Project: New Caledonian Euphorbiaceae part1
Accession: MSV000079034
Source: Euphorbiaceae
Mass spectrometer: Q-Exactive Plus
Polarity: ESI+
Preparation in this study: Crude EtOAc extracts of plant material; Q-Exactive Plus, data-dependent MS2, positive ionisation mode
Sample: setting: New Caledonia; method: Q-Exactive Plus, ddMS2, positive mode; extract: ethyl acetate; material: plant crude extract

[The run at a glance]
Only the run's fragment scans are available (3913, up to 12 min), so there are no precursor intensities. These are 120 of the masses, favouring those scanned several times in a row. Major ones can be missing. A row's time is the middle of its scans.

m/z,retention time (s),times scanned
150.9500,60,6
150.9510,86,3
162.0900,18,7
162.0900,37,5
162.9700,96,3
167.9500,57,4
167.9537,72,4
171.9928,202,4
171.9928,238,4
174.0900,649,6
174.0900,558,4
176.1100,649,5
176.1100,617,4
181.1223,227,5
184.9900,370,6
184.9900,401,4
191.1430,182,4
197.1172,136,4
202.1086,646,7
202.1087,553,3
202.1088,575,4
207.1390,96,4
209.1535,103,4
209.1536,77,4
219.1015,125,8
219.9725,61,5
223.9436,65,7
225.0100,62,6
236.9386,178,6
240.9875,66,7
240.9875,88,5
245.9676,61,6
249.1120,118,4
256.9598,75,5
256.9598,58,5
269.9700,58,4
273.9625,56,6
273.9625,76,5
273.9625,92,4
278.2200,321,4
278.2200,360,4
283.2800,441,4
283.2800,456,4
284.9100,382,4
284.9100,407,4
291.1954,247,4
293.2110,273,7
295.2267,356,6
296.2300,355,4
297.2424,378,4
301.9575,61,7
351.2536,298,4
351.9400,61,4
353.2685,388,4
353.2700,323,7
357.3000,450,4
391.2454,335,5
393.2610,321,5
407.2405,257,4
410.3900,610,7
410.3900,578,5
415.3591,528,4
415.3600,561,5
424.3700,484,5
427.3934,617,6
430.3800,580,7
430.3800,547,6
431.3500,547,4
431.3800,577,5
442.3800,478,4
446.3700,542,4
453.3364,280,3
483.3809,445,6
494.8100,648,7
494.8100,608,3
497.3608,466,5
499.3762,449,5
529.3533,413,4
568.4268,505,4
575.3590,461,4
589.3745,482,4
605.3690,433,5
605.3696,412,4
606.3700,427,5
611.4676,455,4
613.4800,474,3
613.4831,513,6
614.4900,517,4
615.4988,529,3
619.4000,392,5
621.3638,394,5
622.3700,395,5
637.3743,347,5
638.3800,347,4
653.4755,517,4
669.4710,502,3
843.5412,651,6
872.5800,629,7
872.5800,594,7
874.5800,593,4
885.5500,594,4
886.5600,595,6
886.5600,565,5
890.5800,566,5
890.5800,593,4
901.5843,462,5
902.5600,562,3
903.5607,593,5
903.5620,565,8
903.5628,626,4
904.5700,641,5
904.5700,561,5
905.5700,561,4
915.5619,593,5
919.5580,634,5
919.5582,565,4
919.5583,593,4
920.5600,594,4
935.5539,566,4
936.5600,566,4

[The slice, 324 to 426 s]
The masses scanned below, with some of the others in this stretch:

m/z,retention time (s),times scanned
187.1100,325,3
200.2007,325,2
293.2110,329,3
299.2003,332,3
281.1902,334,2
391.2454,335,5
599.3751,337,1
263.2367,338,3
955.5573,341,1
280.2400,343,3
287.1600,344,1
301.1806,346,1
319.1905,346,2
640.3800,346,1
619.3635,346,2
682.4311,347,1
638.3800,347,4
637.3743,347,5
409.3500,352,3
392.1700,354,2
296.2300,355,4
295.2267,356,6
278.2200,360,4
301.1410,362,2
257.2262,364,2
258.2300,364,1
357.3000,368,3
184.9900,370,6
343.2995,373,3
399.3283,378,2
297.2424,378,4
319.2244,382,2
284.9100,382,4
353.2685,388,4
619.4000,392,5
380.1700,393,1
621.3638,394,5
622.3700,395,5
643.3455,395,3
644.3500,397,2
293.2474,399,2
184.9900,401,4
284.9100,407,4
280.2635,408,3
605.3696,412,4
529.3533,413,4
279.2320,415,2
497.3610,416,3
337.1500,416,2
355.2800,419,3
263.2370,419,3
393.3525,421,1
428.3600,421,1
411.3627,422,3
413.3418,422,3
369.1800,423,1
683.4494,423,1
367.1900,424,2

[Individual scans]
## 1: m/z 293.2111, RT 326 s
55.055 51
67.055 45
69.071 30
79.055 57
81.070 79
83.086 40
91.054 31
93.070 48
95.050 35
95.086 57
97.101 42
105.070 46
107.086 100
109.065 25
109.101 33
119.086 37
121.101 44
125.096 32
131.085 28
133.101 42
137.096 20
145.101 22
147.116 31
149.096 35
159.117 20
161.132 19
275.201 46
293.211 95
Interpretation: C18H30O4, seen as [M+H-H2O]+: FA 18:3;O2.
Peaks:
- 55.055 C4H7+
- 67.055 C5H7+
- 69.071 C5H9+
- 79.055 C6H7+
- 81.070 C6H9+
- 83.086 C6H11+
- 91.054 C7H7+
- 93.070 C7H9+
- 95.050 C6H7O+ loss of C12H22O2
- 95.086 C7H11+ loss of C11H18O3
- 97.101 C7H13+ loss of C11H16O3
- 105.070 C8H9+ loss of C10H20O3
- 107.086 C8H11+ loss of C10H18O3
- 109.065 C7H9O+ loss of C11H20O2
- 109.101 C8H13+ loss of C10H16O3
- 119.086 C9H11+ loss of C9H18O3
- 125.096 C8H13O+ loss of C10H16O2
- 131.085 C10H11+ loss of C8H18O3
- 137.096 C9H13O+ loss of C9H16O2
- 145.101 C11H13+ loss of C7H16O3
- 147.116 C11H15+ loss of C7H14O3
- 149.096 C10H13O+ loss of C8H16O2
- 159.117 C12H15+ loss of C6H14O3
- 275.201 C18H27O2+ loss of H2O
- 293.211 precursor

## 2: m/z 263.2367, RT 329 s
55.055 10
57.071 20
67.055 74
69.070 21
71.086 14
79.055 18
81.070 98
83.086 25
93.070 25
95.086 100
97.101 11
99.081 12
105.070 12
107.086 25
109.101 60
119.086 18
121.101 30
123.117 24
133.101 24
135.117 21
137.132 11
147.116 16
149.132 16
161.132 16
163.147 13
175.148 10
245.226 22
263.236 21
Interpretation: FA 18:2, C18H32O2, [M+H-H2O]+ (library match).
Peaks:
- 55.055 C4H7+
- 57.071 C4H9+
- 67.055 C5H7+ loss of C13H24O
- 69.070 C5H9+ loss of C13H22O
- 71.086 C5H11+ loss of C13H20O
- 79.055 C6H7+ loss of C12H24O
- 81.070 C6H9+ loss of C12H22O
- 83.086 C6H11+ loss of C12H20O
- 93.070 C7H9+ loss of C11H22O
- 95.086 C7H11+ loss of C11H20O
- 97.101 C7H13+ loss of C11H18O
- 99.081 C6H11O+ loss of C12H20
- 105.070 C8H9+ loss of C10H22O
- 107.086 C8H11+ loss of C10H20O
- 109.101 C8H13+ loss of C10H18O
- 119.086 C9H11+ loss of C9H20O
- 123.117 C9H15+ loss of C9H16O
- 137.132 C10H17+ loss of C8H14O
- 147.116 C11H15+ loss of C7H16O
- 149.132 C11H17+ loss of C7H14O
- 161.132 C12H17+ loss of C6H14O
- 175.148 C13H19+ loss of C5H12O
- 263.236 precursor

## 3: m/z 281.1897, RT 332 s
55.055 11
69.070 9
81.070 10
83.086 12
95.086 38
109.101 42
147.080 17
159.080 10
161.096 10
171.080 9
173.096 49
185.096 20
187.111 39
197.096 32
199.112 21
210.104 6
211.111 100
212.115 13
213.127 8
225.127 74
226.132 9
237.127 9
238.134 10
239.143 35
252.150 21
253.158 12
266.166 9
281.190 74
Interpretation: Small ions: 173.096 C12H13O+, 147.080 C10H11O+, 109.101 C8H13+, 95.086 C7H11+, 83.086 C6H11+, 81.070 C6H9+, 69.070 C5H9+.

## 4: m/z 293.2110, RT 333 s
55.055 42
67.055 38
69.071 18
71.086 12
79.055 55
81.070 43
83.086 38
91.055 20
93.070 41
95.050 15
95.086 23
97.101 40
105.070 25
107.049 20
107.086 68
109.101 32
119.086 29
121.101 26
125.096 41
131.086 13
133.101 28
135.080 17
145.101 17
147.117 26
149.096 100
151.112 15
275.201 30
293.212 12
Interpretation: Lipid FA 18:3;O2 (C18H30O4, [M+H-H2O]+), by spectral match. The places of the oxygens and of any double bond are not determined.
Peaks:
- 55.055 C4H7+
- 67.055 C5H7+
- 69.071 C5H9+
- 71.086 C5H11+
- 79.055 C6H7+
- 81.070 C6H9+
- 83.086 C6H11+
- 91.055 C7H7+
- 93.070 C7H9+
- 95.050 C6H7O+ loss of C12H22O2
- 95.086 C7H11+ loss of C11H18O3
- 97.101 C7H13+ loss of C11H16O3
- 105.070 C8H9+ loss of C10H20O3
- 107.049 C7H7O+ loss of C11H22O2
- 107.086 C8H11+ loss of C10H18O3
- 109.101 C8H13+ loss of C10H16O3
- 119.086 C9H11+ loss of C9H18O3
- 125.096 C8H13O+ loss of C10H16O2
- 131.086 C10H11+ loss of C8H18O3
- 135.080 C9H11O+ loss of C9H18O2
- 145.101 C11H13+ loss of C7H16O3
- 147.117 C11H15+ loss of C7H14O3
- 149.096 C10H13O+ loss of C8H16O2
- 151.112 C10H15O+ loss of C8H14O2
- 275.201 C18H27O2+ loss of H2O
- 293.212 precursor

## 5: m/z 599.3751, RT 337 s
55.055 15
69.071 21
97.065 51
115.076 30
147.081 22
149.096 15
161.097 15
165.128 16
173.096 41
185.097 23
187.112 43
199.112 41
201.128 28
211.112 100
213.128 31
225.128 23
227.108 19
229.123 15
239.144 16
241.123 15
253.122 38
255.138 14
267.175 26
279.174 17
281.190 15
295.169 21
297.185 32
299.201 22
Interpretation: Small ions: 165.128 C11H17O+, 149.096 C10H13O+, 115.076 C6H11O2+, 97.065 C6H9O+.

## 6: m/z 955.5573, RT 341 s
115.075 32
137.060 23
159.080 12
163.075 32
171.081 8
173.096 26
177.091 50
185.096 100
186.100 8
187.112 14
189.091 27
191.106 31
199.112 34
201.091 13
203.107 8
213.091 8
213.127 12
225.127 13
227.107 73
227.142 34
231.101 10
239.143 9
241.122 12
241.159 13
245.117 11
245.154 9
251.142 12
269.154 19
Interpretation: Small ions: 115.075 C6H11O2+.

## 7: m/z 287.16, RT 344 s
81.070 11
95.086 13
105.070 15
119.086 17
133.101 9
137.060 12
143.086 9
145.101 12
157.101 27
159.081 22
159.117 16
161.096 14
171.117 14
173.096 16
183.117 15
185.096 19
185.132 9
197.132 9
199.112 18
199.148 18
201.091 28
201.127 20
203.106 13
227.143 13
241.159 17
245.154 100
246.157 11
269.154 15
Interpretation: Small ions: 159.117 C12H15+, 145.101 C11H13+, 119.086 C9H11+, 105.070 C8H9+, 95.086 C7H11+, 81.070 C6H9+.

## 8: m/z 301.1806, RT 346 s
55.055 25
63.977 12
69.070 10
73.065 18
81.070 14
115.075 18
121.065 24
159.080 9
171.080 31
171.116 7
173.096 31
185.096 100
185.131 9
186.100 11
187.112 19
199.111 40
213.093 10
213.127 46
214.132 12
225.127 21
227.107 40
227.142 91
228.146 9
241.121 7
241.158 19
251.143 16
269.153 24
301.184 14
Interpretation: Small ions: 121.065 C8H9O+, 115.075 C6H11O2+, 81.070 C6H9+, 73.065 C4H9O+, 69.070 C5H9+.

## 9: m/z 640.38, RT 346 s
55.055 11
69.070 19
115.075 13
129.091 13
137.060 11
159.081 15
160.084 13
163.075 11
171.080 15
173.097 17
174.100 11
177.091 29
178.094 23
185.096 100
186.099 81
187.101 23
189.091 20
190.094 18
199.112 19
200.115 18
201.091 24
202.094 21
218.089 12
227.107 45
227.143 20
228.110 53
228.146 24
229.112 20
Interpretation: Small ions: 137.060 C8H9O2+, 129.091 C7H13O2+, 115.075 C6H11O2+.

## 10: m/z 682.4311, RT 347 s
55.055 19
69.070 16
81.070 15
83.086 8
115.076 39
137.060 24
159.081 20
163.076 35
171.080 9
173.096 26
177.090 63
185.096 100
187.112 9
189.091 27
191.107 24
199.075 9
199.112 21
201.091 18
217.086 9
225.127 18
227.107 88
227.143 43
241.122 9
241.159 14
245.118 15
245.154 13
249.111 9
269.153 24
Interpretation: Small ions: 115.076 C6H11O2+, 83.086 C6H11+, 81.070 C6H9+, 69.070 C5H9+.

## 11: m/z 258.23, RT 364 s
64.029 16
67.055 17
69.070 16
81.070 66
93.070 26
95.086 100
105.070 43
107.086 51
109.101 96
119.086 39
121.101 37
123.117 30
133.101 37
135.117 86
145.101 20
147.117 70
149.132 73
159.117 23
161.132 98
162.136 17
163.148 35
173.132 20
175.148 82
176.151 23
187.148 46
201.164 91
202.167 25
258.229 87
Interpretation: No annotation.

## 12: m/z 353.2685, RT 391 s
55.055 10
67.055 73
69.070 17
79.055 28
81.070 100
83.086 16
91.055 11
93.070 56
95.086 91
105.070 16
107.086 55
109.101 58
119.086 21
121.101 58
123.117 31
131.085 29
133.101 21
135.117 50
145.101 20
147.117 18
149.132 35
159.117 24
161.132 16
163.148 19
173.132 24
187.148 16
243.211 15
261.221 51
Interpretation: MG 18:3, C21H36O4, [M+H]+ (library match). The chain is known only by its carbons and double bonds.
Peaks:
- 55.055 C4H7+
- 67.055 C5H7+
- 69.070 C5H9+
- 79.055 C6H7+
- 81.070 C6H9+
- 83.086 C6H11+
- 91.055 C7H7+
- 93.070 C7H9+
- 95.086 C7H11+
- 105.070 C8H9+
- 107.086 C8H11+
- 109.101 C8H13+
- 119.086 C9H11+
- 123.117 C9H15+
- 131.085 C10H11+
- 145.101 C11H13+
- 147.117 C11H15+
- 149.132 C11H17+
- 159.117 C12H15+
- 161.132 C12H17+ loss of C9H20O4
- 163.148 C12H19+ loss of C9H18O4
- 173.132 C13H17+
- 187.148 C14H19+
- 243.211 C18H27+
- 261.221 C18H29O+ loss of C3H8O3

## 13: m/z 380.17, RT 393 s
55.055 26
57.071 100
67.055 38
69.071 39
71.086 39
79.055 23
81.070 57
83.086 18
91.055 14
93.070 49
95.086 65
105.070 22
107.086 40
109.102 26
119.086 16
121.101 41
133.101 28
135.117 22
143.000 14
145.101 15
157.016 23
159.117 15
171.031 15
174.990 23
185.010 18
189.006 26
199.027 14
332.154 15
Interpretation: Small ions: 159.117 C12H15+, 145.101 C11H13+, 119.086 C9H11+, 109.102 C8H13+, 107.086 C8H11+, 105.070 C8H9+, 95.086 C7H11+, 93.070 C7H9+, 91.055 C7H7+, 81.070 C6H9+, 79.055 C6H7+.

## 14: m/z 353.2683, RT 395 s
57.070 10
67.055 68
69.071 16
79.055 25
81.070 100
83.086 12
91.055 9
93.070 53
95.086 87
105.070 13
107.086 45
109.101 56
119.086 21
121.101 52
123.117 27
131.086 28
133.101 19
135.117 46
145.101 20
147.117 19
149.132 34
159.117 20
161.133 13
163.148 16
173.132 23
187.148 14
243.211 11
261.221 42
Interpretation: C21H36O4, seen as [M+H]+: MG 18:3.
Peaks:
- 57.070 C4H9+
- 67.055 C5H7+
- 69.071 C5H9+
- 79.055 C6H7+
- 81.070 C6H9+
- 83.086 C6H11+
- 91.055 C7H7+
- 93.070 C7H9+
- 95.086 C7H11+
- 105.070 C8H9+
- 107.086 C8H11+
- 109.101 C8H13+
- 119.086 C9H11+
- 123.117 C9H15+
- 131.086 C10H11+
- 145.101 C11H13+
- 147.117 C11H15+
- 149.132 C11H17+
- 159.117 C12H15+
- 161.133 C12H17+ loss of C9H20O4
- 163.148 C12H19+ loss of C9H18O4
- 173.132 C13H17+
- 187.148 C14H19+
- 243.211 C18H27+
- 261.221 C18H29O+ loss of C3H8O3

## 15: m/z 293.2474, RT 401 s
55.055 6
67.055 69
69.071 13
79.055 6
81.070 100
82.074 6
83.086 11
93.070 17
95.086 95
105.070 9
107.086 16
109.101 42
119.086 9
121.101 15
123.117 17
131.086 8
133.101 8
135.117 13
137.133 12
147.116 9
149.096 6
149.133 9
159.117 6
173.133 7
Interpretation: Lipid FA 18:3 methyl ester (C19H32O2, [M+H]+), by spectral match.
Peaks:
- 55.055 C4H7+
- 67.055 C5H7+
- 69.071 C5H9+
- 79.055 C6H7+
- 81.070 C6H9+
- 83.086 C6H11+
- 93.070 C7H9+
- 95.086 C7H11+ loss of C12H22O2
- 105.070 C8H9+ loss of C11H24O2
- 107.086 C8H11+ loss of C11H22O2
- 109.101 C8H13+ loss of C11H20O2
- 119.086 C9H11+ loss of C10H22O2
- 123.117 C9H15+ loss of C10H18O2
- 131.086 C10H11+
- 137.133 C10H17+ loss of C9H16O2
- 147.116 C11H15+ loss of C8H18O2
- 149.096 C10H13O+ loss of C9H20O
- 149.133 C11H17+ loss of C8H16O2
- 159.117 C12H15+

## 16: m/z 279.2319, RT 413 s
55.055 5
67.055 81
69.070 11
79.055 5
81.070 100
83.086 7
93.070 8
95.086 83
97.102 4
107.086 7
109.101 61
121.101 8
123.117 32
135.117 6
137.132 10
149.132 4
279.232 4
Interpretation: FA 18:2;O, C18H32O3, [M+H-H2O]+ (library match). Only the carbons, unsaturation and extra oxygens of the chain are known.
Peaks:
- 55.055 C4H7+
- 67.055 C5H7+
- 69.070 C5H9+
- 79.055 C6H7+
- 81.070 C6H9+ loss of C12H22O2
- 83.086 C6H11+ loss of C12H20O2
- 93.070 C7H9+ loss of C11H22O2
- 95.086 C7H11+ loss of C11H20O2
- 97.102 C7H13+ loss of C11H18O2
- 107.086 C8H11+ loss of C10H20O2
- 109.101 C8H13+ loss of C10H18O2
- 123.117 C9H15+ loss of C9H16O2
- 137.132 C10H17+ loss of C8H14O2
- 149.132 C11H17+ loss of C7H14O2
- 279.232 precursor

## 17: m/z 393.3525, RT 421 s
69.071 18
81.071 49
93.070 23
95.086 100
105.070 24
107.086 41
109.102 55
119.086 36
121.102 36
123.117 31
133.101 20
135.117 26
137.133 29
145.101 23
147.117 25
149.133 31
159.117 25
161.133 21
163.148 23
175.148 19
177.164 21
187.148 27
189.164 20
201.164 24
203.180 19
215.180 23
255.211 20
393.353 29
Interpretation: Small ions: 163.148 C12H19+, 161.133 C12H17+, 159.117 C12H15+, 149.133 C11H17+, 147.117 C11H15+, 145.101 C11H13+, 137.133 C10H17+, 123.117 C9H15+, 119.086 C9H11+, 109.102 C8H13+, 107.086 C8H11+, 105.070 C8H9+, 95.086 C7H11+, 93.070 C7H9+.

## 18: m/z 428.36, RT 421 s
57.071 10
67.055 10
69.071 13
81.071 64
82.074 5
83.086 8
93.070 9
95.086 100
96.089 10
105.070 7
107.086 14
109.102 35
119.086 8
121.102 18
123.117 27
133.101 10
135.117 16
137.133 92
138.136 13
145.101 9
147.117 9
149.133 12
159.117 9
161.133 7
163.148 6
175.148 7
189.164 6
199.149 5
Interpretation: Ion formula C29H47O2+; adduct and structure open. The selected precursor is its M+1 isotope peak. Estimated probability 0.95.

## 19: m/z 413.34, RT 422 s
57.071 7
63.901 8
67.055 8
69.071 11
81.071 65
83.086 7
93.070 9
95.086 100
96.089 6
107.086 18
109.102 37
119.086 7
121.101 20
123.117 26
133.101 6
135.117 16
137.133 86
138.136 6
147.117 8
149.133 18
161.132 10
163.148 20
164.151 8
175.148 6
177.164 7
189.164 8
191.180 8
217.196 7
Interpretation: Small ions: 163.148 C12H19+, 161.132 C12H17+, 149.133 C11H17+, 147.117 C11H15+, 137.133 C10H17+, 123.117 C9H15+, 119.086 C9H11+, 109.102 C8H13+, 107.086 C8H11+, 95.086 C7H11+, 93.070 C7H9+, 83.086 C6H11+.

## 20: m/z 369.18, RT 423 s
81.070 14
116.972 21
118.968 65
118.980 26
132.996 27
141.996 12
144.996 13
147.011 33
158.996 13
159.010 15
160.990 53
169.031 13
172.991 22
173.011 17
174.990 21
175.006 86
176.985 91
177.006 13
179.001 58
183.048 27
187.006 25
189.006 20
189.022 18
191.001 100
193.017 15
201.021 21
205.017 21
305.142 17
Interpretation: Likely metal adduct ion. Estimated probability 0.53.

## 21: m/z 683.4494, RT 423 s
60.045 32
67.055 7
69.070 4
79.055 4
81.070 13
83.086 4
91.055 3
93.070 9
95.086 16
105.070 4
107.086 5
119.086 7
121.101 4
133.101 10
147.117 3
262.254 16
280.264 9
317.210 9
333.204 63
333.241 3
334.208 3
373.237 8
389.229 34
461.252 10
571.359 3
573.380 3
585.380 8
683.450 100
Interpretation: Small ions: 119.086 C9H11+, 105.070 C8H9+, 95.086 C7H11+, 93.070 C7H9+, 91.055 C7H7+, 83.086 C6H11+, 81.070 C6H9+, 69.070 C5H9+.

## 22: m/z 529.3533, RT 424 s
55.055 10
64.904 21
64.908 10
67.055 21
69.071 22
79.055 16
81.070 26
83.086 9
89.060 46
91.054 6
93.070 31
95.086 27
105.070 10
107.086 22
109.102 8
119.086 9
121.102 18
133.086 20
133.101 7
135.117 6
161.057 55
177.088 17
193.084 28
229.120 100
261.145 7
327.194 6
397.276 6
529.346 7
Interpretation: Small ions: 119.086 C9H11+, 107.086 C8H11+, 105.070 C8H9+, 95.086 C7H11+, 93.070 C7H9+, 91.054 C7H7+, 89.060 C4H9O2+, 81.070 C6H9+, 79.055 C6H7+.

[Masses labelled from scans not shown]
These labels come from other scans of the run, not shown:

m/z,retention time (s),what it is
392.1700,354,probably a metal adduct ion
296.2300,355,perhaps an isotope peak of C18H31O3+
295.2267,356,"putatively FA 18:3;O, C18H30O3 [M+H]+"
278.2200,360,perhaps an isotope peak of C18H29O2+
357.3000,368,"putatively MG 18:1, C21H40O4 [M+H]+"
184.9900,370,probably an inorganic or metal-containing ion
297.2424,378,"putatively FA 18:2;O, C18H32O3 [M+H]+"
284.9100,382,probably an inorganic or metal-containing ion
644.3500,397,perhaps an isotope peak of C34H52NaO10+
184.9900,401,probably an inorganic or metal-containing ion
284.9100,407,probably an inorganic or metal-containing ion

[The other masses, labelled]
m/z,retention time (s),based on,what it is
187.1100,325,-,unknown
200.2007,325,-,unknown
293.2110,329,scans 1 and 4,"putatively FA 18:3;O2, C18H30O4 [M+H-H2O]+"
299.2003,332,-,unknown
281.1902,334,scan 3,unknown
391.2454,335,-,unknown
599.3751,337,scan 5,unknown
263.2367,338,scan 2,"putatively FA 18:2, C18H32O2 [M+H-H2O]+"
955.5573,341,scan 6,unknown
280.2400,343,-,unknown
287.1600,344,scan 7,unknown
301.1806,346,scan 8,unknown
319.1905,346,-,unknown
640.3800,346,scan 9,unknown
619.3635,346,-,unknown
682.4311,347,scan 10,unknown
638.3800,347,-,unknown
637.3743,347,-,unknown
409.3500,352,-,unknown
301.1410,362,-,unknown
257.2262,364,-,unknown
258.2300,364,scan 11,unknown
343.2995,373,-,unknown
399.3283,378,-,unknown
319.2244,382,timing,probably [M+Na]+ of the molecule that gives 297.2424 (putatively FA 18:2;O)
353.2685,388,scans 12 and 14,"putatively MG 18:3, C21H36O4 [M+H]+"
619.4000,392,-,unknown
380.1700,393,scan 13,unknown
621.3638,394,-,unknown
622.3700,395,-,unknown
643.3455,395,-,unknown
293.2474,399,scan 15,"putatively FA 18:3 methyl ester, C19H32O2 [M+H]+"
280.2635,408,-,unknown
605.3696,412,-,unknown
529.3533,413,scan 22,unknown
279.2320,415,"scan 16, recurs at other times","putatively FA 18:2;O, C18H32O3 [M+H-H2O]+ (perhaps background, or a peak's tail)"
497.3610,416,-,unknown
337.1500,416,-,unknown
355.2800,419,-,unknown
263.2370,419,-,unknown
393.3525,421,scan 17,unknown
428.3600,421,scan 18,perhaps an isotope peak of C29H47O2+
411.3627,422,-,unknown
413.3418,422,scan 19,unknown
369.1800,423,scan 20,probably a metal adduct ion
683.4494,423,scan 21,unknown
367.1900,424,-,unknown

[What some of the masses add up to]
- At 378 s, 2 masses probably come from one molecule, putatively FA 18:2;O (C18H32O3): 297.2424 [M+H]+ and 319.2244 [M+Na]+.